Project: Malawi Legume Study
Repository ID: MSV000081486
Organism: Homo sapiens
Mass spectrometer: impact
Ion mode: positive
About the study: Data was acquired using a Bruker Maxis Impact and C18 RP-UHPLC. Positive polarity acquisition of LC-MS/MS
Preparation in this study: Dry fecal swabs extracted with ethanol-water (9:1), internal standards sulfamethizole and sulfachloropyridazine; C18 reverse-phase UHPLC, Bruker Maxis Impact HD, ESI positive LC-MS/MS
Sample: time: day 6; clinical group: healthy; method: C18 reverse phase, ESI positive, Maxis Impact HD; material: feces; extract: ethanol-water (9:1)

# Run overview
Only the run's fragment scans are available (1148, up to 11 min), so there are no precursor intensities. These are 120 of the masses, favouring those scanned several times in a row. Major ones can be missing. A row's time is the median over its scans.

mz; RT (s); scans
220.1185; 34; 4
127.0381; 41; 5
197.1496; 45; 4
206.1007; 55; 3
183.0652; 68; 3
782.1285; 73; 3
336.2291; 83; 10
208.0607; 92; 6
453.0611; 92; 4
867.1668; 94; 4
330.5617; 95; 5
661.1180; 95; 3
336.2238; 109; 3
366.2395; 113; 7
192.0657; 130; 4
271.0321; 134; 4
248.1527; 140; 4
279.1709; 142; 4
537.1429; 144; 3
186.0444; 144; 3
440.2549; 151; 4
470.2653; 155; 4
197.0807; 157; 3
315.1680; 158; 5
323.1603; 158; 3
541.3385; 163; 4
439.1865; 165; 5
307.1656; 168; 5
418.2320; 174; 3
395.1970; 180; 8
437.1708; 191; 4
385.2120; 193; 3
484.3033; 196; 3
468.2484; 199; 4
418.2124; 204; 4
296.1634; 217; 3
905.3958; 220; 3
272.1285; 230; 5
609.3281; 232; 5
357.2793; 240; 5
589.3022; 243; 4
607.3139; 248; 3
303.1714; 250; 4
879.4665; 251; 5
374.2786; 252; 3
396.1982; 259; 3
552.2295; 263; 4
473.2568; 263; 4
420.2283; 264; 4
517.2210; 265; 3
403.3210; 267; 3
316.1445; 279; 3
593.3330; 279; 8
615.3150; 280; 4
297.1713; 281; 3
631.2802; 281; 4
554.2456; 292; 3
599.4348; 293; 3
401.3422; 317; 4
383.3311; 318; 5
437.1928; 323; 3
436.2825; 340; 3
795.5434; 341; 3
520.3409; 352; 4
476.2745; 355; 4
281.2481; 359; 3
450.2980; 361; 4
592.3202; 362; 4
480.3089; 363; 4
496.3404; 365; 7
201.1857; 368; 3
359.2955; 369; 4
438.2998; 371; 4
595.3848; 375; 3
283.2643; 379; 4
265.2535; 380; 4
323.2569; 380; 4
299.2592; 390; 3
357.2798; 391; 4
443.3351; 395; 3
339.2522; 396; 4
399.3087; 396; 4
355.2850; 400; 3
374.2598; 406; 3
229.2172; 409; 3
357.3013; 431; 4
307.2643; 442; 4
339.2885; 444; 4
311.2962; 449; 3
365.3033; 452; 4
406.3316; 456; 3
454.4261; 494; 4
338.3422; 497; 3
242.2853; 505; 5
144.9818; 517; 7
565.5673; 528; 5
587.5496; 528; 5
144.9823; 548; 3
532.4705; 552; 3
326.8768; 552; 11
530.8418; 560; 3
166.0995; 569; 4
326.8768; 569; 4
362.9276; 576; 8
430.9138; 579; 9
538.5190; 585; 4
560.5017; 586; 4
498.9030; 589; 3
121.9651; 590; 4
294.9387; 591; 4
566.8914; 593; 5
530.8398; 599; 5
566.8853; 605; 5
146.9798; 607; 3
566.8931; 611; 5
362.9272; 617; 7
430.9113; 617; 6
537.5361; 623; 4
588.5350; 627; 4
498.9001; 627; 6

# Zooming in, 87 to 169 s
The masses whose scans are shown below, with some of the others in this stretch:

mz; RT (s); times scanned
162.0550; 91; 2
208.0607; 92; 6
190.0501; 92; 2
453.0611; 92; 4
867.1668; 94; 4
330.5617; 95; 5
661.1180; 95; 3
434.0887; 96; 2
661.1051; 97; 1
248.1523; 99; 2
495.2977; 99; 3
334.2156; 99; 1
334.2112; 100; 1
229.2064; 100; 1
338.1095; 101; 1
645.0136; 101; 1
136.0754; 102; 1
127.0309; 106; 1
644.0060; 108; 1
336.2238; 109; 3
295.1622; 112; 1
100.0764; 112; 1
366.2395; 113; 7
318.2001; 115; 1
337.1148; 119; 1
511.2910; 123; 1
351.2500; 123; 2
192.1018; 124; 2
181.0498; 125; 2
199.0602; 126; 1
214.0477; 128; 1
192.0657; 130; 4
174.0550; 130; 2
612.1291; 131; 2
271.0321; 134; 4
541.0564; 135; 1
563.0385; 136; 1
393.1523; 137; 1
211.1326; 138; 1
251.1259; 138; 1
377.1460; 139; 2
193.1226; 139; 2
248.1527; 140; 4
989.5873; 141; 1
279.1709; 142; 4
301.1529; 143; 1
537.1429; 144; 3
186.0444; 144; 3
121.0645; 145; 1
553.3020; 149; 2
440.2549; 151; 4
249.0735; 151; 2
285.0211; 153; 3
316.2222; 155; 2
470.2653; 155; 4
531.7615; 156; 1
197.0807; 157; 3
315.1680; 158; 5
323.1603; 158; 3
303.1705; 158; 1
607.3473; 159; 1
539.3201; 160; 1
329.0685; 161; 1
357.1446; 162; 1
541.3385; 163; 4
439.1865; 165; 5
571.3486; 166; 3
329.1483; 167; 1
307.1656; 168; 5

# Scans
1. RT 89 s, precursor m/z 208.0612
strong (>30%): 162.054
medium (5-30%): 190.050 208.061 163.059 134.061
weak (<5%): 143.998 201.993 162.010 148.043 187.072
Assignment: Ion C10H10NO4+, likely [M+H]+ of C10H9NO4; structure open. A better scan would help confirm this. Confidence 0.89.
Structure candidates for C10H9NO4 [M+H]+, most likely first: 2-(6-hydroxy-2-oxo-1,3-dihydroindol-3-yl)acetic acid, O=C(O)CC1C(=O)Nc2cc(O)ccc21 0.14; 2-(5-hydroxy-2-oxo-1,3-dihydroindol-3-yl)acetic acid, O=C(O)CC1C(=O)Nc2ccc(O)cc21 (in silico) 0.05; other 0.81
Annotated peaks: 208.061: C10H10NO4+ precursor; 190.050: C10H8NO3+ (loss of H2O); 162.054: C9H8NO2+ (loss of CH2O2); 134.061: C8H8NO+ (loss of C2H2O3)

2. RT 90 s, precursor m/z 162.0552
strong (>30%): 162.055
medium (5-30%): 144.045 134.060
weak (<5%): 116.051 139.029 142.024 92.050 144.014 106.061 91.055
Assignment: Ion C9H8NO2+, likely [M+H]+ of C9H7NO2; structure open. A better scan would help confirm this. Confidence 0.78.
Structure candidates for C9H7NO2 [M+H]+, most likely first: 2H-oxepino[4,5-c]pyridin-1-one, O=c1[nH]ccc2c1C=COC=C2 0.08; 2,8-Quinolinediol, O=c1ccc2cccc(O)c2[nH]1 0.06; 2,6-dihydroisoquinoline-1,5-dione, O=C1CC=Cc2c1cc[nH]c2=O 0.04; other 0.82
Annotated peaks: 162.055: C9H8NO2+ precursor; 144.045: C9H6NO+ (loss of H2O); 134.060: C8H8NO+ (loss of CO); 92.050: C6H6N+ (loss of C3H2O2); 91.055: C7H7+ (loss of C2HNO2)

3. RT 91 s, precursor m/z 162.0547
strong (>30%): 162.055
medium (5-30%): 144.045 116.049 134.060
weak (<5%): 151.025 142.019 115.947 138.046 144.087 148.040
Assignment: Ion formula C9H8NO2+; adduct and structure open. Confidence 1.00. Likely class: Quinolines and derivatives. May be an in-source fragment.
Annotated peaks: 162.055: C9H8NO2+ precursor; 148.040: C8H6NO2+ (loss of CH2); 144.045: C9H6NO+ (loss of H2O); 134.060: C8H8NO+ (loss of CO); 116.049: C8H6N+ (loss of CH2O2)

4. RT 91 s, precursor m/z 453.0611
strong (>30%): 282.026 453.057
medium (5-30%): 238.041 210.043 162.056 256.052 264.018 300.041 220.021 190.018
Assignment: Tentative formulas, best first: C18H17N2O10S+, score 0.09.

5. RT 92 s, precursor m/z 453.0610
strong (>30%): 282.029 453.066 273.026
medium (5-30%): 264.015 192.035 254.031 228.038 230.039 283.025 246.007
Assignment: Tentative formulas, best first: C18H17N2O10S+, score 0.27.

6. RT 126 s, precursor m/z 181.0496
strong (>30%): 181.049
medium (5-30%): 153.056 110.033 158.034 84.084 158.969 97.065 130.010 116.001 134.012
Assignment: Ion C9H9O4+, likely [M+H]+ of C9H8O4; structure open.

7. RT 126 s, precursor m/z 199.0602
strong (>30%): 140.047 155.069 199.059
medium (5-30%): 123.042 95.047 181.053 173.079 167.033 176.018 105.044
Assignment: Ion formula probably C9H11O5+. A better scan would help confirm this.

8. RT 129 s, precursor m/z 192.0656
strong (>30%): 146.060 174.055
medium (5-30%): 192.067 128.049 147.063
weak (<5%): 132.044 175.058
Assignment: [M+H]+ of C10H9NO3, probably (2-oxo-2,3-dihydro-1H-indol-3-yl)acetic acid, O=C(O)CC1C(O)=Nc2ccccc21. Confidence 0.78. Likely class: Indoles and derivatives.
Structure candidates for C10H9NO3 [M+H]+, most likely first: (2-oxo-2,3-dihydro-1H-indol-3-yl)acetic acid, O=C(O)CC1C(O)=Nc2ccccc21 0.78; 4-hydroxy-1,2-dihydroquinoline-2-carboxylic acid, O=C(O)C1C=C(O)c2ccccc2N1 0.03; other 0.19
Annotated peaks: 192.067: C10H10NO3+ precursor; 174.055: C10H8NO2+ (loss of H2O); 146.060: C9H8NO+ (loss of CH2O2); 128.049: C9H6N+ (loss of CH2O2 + H2O)

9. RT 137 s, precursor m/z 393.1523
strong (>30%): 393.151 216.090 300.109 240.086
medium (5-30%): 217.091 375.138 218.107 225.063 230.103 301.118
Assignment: Tentatively COC(=O)NC(C(=O)OC)C(O)Cc1c(C)nc2n(C)c3nc[nH]c3c(=O)n12 (C16H20N6O6, [M+H]+). Confidence 0.52.
Structure candidates for C16H20N6O6 [M+H]+, most likely first: COC(=O)NC(C(=O)OC)C(O)Cc1c(C)nc2n(C)c3nc[nH]c3c(=O)n12 0.52; other 0.48
Annotated peaks: 393.151: C16H21N6O6+ precursor; 300.109: C14H14N5O3+ (loss of C2H7NO3); 225.063: C8H9N4O4+ (loss of C8H12N2O2)

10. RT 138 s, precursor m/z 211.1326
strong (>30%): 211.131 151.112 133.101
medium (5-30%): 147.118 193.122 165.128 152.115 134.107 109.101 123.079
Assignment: Ion formula C12H19O3+; adduct and structure open. Confidence 1.00.
Structure candidates for C12H18O3 [M+H]+, most likely first: Jasmonic acid, CCC=CCC1C(=O)CCC1CC(=O)O 0.11; other 0.89
Annotated peaks: 211.131: C12H19O3+ precursor; 193.122: C12H17O2+ (loss of H2O); 165.128: C11H17O+ (loss of CH2O2); 151.112: C10H15O+ (loss of C2H4O2); 133.101: C10H13+ (loss of C2H6O3); 109.101: C8H13+ (loss of C4H6O3)

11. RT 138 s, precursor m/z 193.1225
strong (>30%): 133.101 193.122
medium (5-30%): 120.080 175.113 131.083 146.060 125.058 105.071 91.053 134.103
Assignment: Mass differences fit H2O to 175.113, C2H4O2 to 133.101. Tentative formulas, best first: C12H17O2+, score 0.93. Under C12H17O2+: assigned product ions: 175.113 C12H15O+, 133.101 C10H13+, 125.058 C7H9O2+, 91.053 C7H7+.

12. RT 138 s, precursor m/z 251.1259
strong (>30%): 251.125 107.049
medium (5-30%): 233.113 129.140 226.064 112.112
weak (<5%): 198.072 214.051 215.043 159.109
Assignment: Ion formula probably C12H20NaO4+.

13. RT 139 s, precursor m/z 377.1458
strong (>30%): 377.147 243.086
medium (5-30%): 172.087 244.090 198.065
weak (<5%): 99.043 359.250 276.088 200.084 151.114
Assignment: Tentatively Riboflavin, Cc1cc2nc3c(=O)[nH]c(=O)nc-3n(CC(O)C(O)C(O)CO)c2cc1C (C17H20N4O6, [M+H]+). Confidence 0.56.
Structure candidates for C17H20N4O6 [M+H]+, most likely first: Riboflavin, Cc1cc2nc3c(=O)[nH]c(=O)nc-3n(CC(O)C(O)C(O)CO)c2cc1C 0.56; Cc1ccc2c(nc3c(=O)[nH]c(=O)nc-3n2CC(O)C(O)C(O)CO)c1C 0.08; Cc1ccc2nc3c(=O)[nH]c(=O)nc-3n(CC(O)C(O)C(O)CO)c2c1C 0.04; other 0.32
Annotated peaks: 377.147: C17H21N4O6+ precursor; 276.088: C14H14NO5+ (loss of C3H7N3O); 198.065: C11H8N3O+ (loss of C6H13NO5); 172.087: C10H10N3+

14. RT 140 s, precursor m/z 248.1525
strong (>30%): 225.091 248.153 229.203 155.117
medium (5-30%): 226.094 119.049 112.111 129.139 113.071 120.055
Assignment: Fragments with one fitting formula: 129.139 C7H17N2+, 113.071 C5H9N2O+, 112.111 C7H14N+.

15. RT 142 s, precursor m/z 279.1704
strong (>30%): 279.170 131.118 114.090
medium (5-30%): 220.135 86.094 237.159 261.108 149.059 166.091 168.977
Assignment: Ion C15H23N2O3+, likely [M+H]+ of C15H22N2O3; structure open. Confidence 0.85.
Structure candidates for C15H22N2O3 [M+H]+, most likely first: CC(=O)NCCCCNC(=O)CCc1ccc(O)cc1 (in silico) 0.11; N-(4-acetamidobutyl)-2-(4-methoxyphenyl)acetamide, COc1ccc(CC(=O)NCCCCNC(C)=O)cc1 0.04; other 0.85
Annotated peaks: 279.170: C15H23N2O3+ precursor; 237.159: C13H21N2O2+ (loss of C2H2O); 220.135: C13H18NO2+ (loss of C2H5NO); 149.059: C9H9O2+ (loss of C6H14N2O); 131.118: C6H15N2O+ (loss of C9H8O2); 114.090: C6H12NO+ (loss of C9H11NO2)

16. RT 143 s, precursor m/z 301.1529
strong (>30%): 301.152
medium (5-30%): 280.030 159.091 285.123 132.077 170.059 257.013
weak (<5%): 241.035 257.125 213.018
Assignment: Appears at about the same time as scan 15, and the two masses fit one molecule, C15H22N2O3, as [M+H]+ there and [M+Na]+ here. From this scan alone: No annotation.

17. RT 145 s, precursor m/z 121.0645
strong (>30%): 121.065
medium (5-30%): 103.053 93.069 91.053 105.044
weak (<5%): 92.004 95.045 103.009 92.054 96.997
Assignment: Ion formula probably C8H9O+. A better scan would help confirm this. Confidence 0.80.
Annotated peaks: 121.065: C8H9O+ precursor; 103.053: C8H7+ (loss of H2O); 93.069: C7H9+ (loss of CO)

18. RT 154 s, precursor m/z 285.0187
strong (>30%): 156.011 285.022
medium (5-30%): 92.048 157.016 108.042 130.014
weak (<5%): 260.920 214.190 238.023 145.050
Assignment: Tentatively Sulfachloropyridazine, Nc1ccc(S(=O)(=O)Nc2ccc(Cl)nn2)cc1 (C10H9ClN4O2S, [M+H]+). Confidence 0.51. Likely class: Benzene and substituted derivatives. A better scan would help confirm this.
Structure candidates for C10H9ClN4O2S [M+H]+, most likely first: Sulfachloropyridazine, Nc1ccc(S(=O)(=O)Nc2ccc(Cl)nn2)cc1 0.51; Sulfaclozine, Nc1ccc(S(=O)(=O)Nc2cncc(Cl)n2)cc1 0.29; other 0.20
Annotated peaks: 285.022: C10H10ClN4O2S+ precursor; 156.011: C6H6NO2S+ (loss of C4H4ClN3); 92.048: C6H6N+ (loss of C4H4ClN3O2S)

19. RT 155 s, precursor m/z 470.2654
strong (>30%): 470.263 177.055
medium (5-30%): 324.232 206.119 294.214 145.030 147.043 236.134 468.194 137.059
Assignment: Ion formula probably C26H36N3O5+. Confidence 0.82.
Annotated peaks: 470.263: C26H36N3O5+ precursor; 324.232: C22H30NO+ (loss of C4H6N2O4); 206.119: C12H16NO2+; 177.055: C10H9O3+

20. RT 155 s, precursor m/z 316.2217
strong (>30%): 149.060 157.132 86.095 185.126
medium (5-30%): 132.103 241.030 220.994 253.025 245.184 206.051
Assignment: Ion formula probably C15H30N3O4+. A better scan would help confirm this.

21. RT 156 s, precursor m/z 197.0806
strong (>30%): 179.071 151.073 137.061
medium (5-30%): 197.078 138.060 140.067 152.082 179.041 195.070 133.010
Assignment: Ion C10H13O4+, likely [M+H]+ of C10H12O4; structure open. Confidence 0.90.
Structure candidates for C10H12O4 [M+H]+, most likely first: Xanthoxylin, COc1cc(O)c(C(C)=O)c(OC)c1 0.36; other 0.64
Annotated peaks: 179.071: C10H11O3+ (loss of H2O); 137.061: C8H9O2+ (loss of C2H4O2)

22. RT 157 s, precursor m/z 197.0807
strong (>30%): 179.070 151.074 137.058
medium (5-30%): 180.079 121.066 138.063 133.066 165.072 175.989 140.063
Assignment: Ion C10H13O4+, likely [M+H]+ of C10H12O4; structure open. A better scan would help confirm this. Confidence 0.84.
Structure candidates for C10H12O4 [M+H]+, most likely first: Xanthoxylin, COc1cc(O)c(C(C)=O)c(OC)c1 0.32; other 0.68
Annotated peaks: 179.070: C10H11O3+ (loss of H2O); 151.074: C9H11O2+ (loss of CH2O2); 121.066: C8H9O+ (loss of C2H4O3)

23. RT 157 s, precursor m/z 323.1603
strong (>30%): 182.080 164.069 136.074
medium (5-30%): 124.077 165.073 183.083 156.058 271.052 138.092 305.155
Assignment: Ion formula probably C16H23N2O5+. Confidence 0.51.
Annotated peaks: 182.080: C9H12NO3+ (loss of C7H11NO2); 164.069: C9H10NO2+ (loss of C7H13NO3); 138.092: C8H12NO+ (loss of C8H11NO4)

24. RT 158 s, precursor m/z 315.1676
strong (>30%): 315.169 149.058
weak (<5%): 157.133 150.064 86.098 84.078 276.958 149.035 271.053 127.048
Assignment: Ion C16H24N2NaO3+, likely [M+Na]+ of C16H24N2O3; structure open. A better scan would help confirm this. Confidence 0.78.
Annotated peaks: 315.169: C16H24N2NaO3+ precursor; 157.133: C8H17N2O+ (loss of C8H7NaO2); 149.035: C7H5N2O2+ (loss of C9H19NaO); 127.048: C3H8N2NaO2+ (loss of C13H16O)

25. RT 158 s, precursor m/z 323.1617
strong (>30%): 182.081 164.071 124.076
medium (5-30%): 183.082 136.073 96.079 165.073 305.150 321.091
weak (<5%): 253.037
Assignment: Ion formula probably C16H23N2O5+. Confidence 0.51.
Annotated peaks: 305.150: C16H21N2O4+ (loss of H2O); 182.081: C9H12NO3+ (loss of C7H11NO2); 164.071: C9H10NO2+ (loss of C7H13NO3); 124.076: C7H10NO+ (loss of C9H13NO4)

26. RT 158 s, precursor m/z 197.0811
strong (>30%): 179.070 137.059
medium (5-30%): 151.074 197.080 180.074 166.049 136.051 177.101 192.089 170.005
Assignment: Ion C10H13O4+, likely [M+H]+ of C10H12O4; structure open. Confidence 0.90.
Structure candidates for C10H12O4 [M+H]+, most likely first: Xanthoxylin, COc1cc(O)c(C(C)=O)c(OC)c1 0.09; 3-(2,4-dihydroxy-3-methylphenyl)propanoic acid, Cc1c(O)ccc(CCC(=O)O)c1O 0.06; 2',6'-Dimethoxy-4'-hydroxyacetophenone, COc1cc(O)cc(OC)c1C(C)=O 0.04; other 0.81
Annotated peaks: 197.080: C10H13O4+ precursor; 179.070: C10H11O3+ (loss of H2O); 137.059: C8H9O2+ (loss of C2H4O2)

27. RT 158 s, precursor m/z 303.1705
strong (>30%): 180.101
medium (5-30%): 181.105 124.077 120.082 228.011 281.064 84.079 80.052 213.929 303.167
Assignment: Ion formula probably C17H23N2O3+. Confidence 0.65.
Annotated peaks: 180.101: C10H14NO2+ (loss of C7H9NO); 124.077: C7H10NO+ (loss of C10H13NO2)

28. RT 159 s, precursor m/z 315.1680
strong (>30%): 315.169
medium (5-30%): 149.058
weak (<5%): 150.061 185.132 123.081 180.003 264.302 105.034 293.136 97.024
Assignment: Ion C16H24N2NaO3+, likely [M+Na]+ of C16H24N2O3; structure open. Confidence 0.84.
Annotated peaks: 315.169: C16H24N2NaO3+ precursor; 185.132: C14H17+ (loss of C2H7N2NaO3); 149.058: C7H10NaO2+ (loss of C9H14N2O); 123.081: C8H11O+ (loss of C8H13N2NaO2); 105.034: C7H5O+

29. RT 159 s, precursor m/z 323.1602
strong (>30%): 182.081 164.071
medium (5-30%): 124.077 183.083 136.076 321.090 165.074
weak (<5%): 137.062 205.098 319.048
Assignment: Ion formula probably C16H23N2O5+. Confidence 0.51.
Annotated peaks: 205.098: C11H13N2O2+ (loss of C5H10O3); 182.081: C9H12NO3+ (loss of C7H11NO2); 164.071: C9H10NO2+ (loss of C7H13NO3); 136.076: C8H10NO+ (loss of C8H13NO4); 124.077: C7H10NO+ (loss of C9H13NO4)

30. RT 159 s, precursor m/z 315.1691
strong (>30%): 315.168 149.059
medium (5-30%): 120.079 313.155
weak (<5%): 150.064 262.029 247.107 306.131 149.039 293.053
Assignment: Ion C16H24N2NaO3+, likely [M+Na]+ of C16H24N2O3; structure open. A better scan would help confirm this. Confidence 0.78.
Annotated peaks: 315.168: C16H24N2NaO3+ precursor; 149.059: C9H9O2+ (loss of C7H15N2NaO); 120.079: C6H11NNa+ (loss of C10H13NO3)

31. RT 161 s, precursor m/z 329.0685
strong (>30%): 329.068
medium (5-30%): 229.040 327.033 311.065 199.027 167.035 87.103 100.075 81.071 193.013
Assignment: Fragments with one fitting formula: 81.071 C6H9+.

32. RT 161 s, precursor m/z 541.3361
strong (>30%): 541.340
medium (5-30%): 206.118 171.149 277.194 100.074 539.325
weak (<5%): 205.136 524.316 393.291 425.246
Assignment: Ion formula probably C30H45N4O5+. A better scan would help confirm this. Confidence 0.70.
Annotated peaks: 541.340: C30H45N4O5+ precursor; 524.316: C30H42N3O5+ (loss of NH3); 425.246: C25H33N2O4+ (loss of C5H12N2O); 393.291: C26H37N2O+ (loss of C4H8N2O4); 277.194: C21H25+; 206.118: C12H16NO2+; 171.149: C9H19N2O+

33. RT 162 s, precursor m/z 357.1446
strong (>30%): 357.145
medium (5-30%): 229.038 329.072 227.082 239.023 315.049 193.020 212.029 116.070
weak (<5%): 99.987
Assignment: Ion formula probably C19H21N2O5+. A better scan would help confirm this.

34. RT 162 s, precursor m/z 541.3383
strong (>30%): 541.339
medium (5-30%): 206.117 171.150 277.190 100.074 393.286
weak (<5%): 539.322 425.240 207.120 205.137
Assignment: Ion formula probably C30H45N4O5+. Confidence 0.55.
Annotated peaks: 541.339: C30H45N4O5+ precursor; 425.240: C25H33N2O4+ (loss of C5H12N2O); 393.286: C21H37N4O3+ (loss of C9H8O2); 277.190: C16H25N2O2+; 206.117: C12H16NO2+; 171.150: C9H19N2O+

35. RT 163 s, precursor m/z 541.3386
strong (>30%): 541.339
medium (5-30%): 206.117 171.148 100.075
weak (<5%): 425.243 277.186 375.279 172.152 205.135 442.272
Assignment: Ion C30H45N4O5+, likely [M+H]+ of C30H44N4O5; structure open. A better scan would help confirm this. Confidence 0.76.
Structure candidates for C30H44N4O5 [M+H]+, most likely first: CC(=O)NCCCNCCCCN(CCCNC(=O)CCc1ccc(O)cc1)C(=O)CCc1ccc(O)cc1 (in silico) 0.14; other 0.86
Annotated peaks: 541.339: C30H45N4O5+ precursor; 442.272: C25H36N3O4+ (loss of C5H9NO); 425.243: C25H33N2O4+ (loss of C5H12N2O); 375.279: C26H35N2+ (loss of C4H10N2O5); 277.186: C11H25N4O4+; 206.117: C12H16NO2+; 205.135: C12H17N2O+; 100.075: C5H10NO+

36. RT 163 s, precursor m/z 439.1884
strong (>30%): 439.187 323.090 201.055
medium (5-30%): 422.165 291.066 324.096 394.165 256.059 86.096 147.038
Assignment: Ion formula C24H27N2O6+; adduct and structure open. A better scan would help confirm this. Confidence 0.92.
Annotated peaks: 439.187: C24H27N2O6+ precursor; 394.165: C23H24NO5+ (loss of CH3NO); 323.090: C19H15O5+ (loss of C5H12N2O); 291.066: C18H11O4+ (loss of C6H16N2O2); 256.059: C14H10NO4+ (loss of C10H17NO2); 201.055: C12H9O3+; 86.096: C5H12N+

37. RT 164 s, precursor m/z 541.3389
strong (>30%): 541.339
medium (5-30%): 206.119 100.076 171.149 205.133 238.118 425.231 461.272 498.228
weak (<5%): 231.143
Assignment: Ion C30H45N4O5+, likely [M+H]+ of C30H44N4O5; structure open. A better scan would help confirm this. Confidence 0.78.
Structure candidates for C30H44N4O5 [M+H]+, most likely first: CC(=O)NCCCNCCCCN(CCCNC(=O)CCc1ccc(O)cc1)C(=O)CCc1ccc(O)cc1 (in silico) 0.14; other 0.86
Annotated peaks: 541.339: C30H45N4O5+ precursor; 238.118: C11H16N3O3+; 206.119: C12H16NO2+; 205.133: C12H17N2O+; 171.149: C9H19N2O+; 100.076: C5H10NO+

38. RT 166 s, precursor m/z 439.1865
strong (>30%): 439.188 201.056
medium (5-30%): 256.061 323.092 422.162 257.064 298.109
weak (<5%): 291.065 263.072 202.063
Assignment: Ion C24H27N2O6+, likely [M+H]+ of C24H26N2O6; structure open. Confidence 0.70.
Annotated peaks: 439.188: C24H27N2O6+ precursor; 422.162: C24H24NO6+ (loss of NH3); 323.092: C19H15O5+ (loss of C5H12N2O); 298.109: C17H16NO4+ (loss of C7H11NO2); 291.065: C18H11O4+ (loss of C6H16N2O2); 263.072: C17H11O3+ (loss of C7H16N2O3); 256.061: C14H10NO4+ (loss of C10H17NO2); 201.056: C12H9O3+

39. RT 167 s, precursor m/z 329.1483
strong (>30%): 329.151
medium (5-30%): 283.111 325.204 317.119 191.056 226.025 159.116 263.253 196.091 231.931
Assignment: Ion formula probably C18H21N2O4+. A better scan would help confirm this.

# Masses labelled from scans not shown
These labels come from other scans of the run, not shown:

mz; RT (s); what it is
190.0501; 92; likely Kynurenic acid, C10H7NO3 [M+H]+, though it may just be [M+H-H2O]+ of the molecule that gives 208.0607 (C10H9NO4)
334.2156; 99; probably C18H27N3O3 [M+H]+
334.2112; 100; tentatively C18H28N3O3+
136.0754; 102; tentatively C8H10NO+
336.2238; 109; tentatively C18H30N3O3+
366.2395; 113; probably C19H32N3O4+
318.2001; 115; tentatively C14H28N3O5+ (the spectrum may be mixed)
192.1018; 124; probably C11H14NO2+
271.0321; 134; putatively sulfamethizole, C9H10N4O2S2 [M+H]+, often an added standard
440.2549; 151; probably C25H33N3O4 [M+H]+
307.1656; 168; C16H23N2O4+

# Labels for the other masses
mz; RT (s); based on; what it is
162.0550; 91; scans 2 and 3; probably C9H7NO2 [M+H]+
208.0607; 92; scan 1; probably C10H9NO4 [M+H]+
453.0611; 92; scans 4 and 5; unknown
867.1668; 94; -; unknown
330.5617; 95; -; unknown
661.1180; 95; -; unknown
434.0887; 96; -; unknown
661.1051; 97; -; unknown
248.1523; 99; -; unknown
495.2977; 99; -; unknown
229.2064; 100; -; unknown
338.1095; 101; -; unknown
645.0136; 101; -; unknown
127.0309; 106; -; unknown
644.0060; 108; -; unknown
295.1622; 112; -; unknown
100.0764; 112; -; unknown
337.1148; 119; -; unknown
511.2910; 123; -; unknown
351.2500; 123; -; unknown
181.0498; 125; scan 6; probably C9H8O4 [M+H]+
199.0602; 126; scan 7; tentatively C9H11O5+
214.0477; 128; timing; probably [M+Na]+ of the molecule that gives 192.0657 (likely (2-oxo-2,3-dihydro-1H-indol-3-yl)acetic acid)
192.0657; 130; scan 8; likely (2-oxo-2,3-dihydro-1H-indol-3-yl)acetic acid, C10H9NO3 [M+H]+
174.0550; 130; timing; probably [M+H-H2O]+ of the molecule that gives 192.0657 (likely (2-oxo-2,3-dihydro-1H-indol-3-yl)acetic acid)
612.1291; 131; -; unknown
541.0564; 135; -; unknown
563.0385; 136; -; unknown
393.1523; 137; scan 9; tentatively COC(=O)NC(C(=O)OC)C(O)Cc1c(C)nc2n(C)c3nc[nH]c3c(=O)n12, C16H20N6O6 [M+H]+
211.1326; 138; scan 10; C12H19O3+
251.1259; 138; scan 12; tentatively C12H20NaO4+
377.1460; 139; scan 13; tentatively Riboflavin, C17H20N4O6 [M+H]+
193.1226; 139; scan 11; unknown
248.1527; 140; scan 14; unknown
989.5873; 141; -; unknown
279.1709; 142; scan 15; probably C15H22N2O3 [M+H]+
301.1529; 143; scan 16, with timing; probably [M+Na]+ of the molecule that gives 279.1709 (C15H22N2O3)
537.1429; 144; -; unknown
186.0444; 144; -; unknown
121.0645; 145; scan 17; tentatively C8H9O+
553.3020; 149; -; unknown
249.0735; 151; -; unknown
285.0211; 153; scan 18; tentatively Sulfachloropyridazine, C10H9ClN4O2S [M+H]+, often an added standard
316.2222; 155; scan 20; tentatively C15H30N3O4+
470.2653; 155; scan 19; tentatively C26H36N3O5+
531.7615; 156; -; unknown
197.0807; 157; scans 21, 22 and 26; probably C10H12O4 [M+H]+
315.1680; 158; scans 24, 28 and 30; probably C16H24N2O3 [M+Na]+
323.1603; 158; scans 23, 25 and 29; tentatively C16H23N2O5+
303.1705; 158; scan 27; tentatively C17H23N2O3+
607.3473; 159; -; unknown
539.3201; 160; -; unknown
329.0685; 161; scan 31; unknown
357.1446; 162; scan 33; tentatively C19H21N2O5+
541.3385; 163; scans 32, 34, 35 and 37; probably C30H44N4O5 [M+H]+
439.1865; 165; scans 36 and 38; probably C24H26N2O6 [M+H]+
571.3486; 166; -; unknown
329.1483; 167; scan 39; tentatively C18H21N2O4+

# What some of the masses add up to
- At 130 s, 3 masses probably come from one molecule, likely (2-oxo-2,3-dihydro-1H-indol-3-yl)acetic acid (C10H9NO3): 192.0657 [M+H]+, 214.0477 [M+Na]+ and 174.0550 [M+H-H2O]+.
- At 142 s, 2 masses probably come from one molecule, C15H22N2O3: 279.1709 [M+H]+ and 301.1529 [M+Na]+.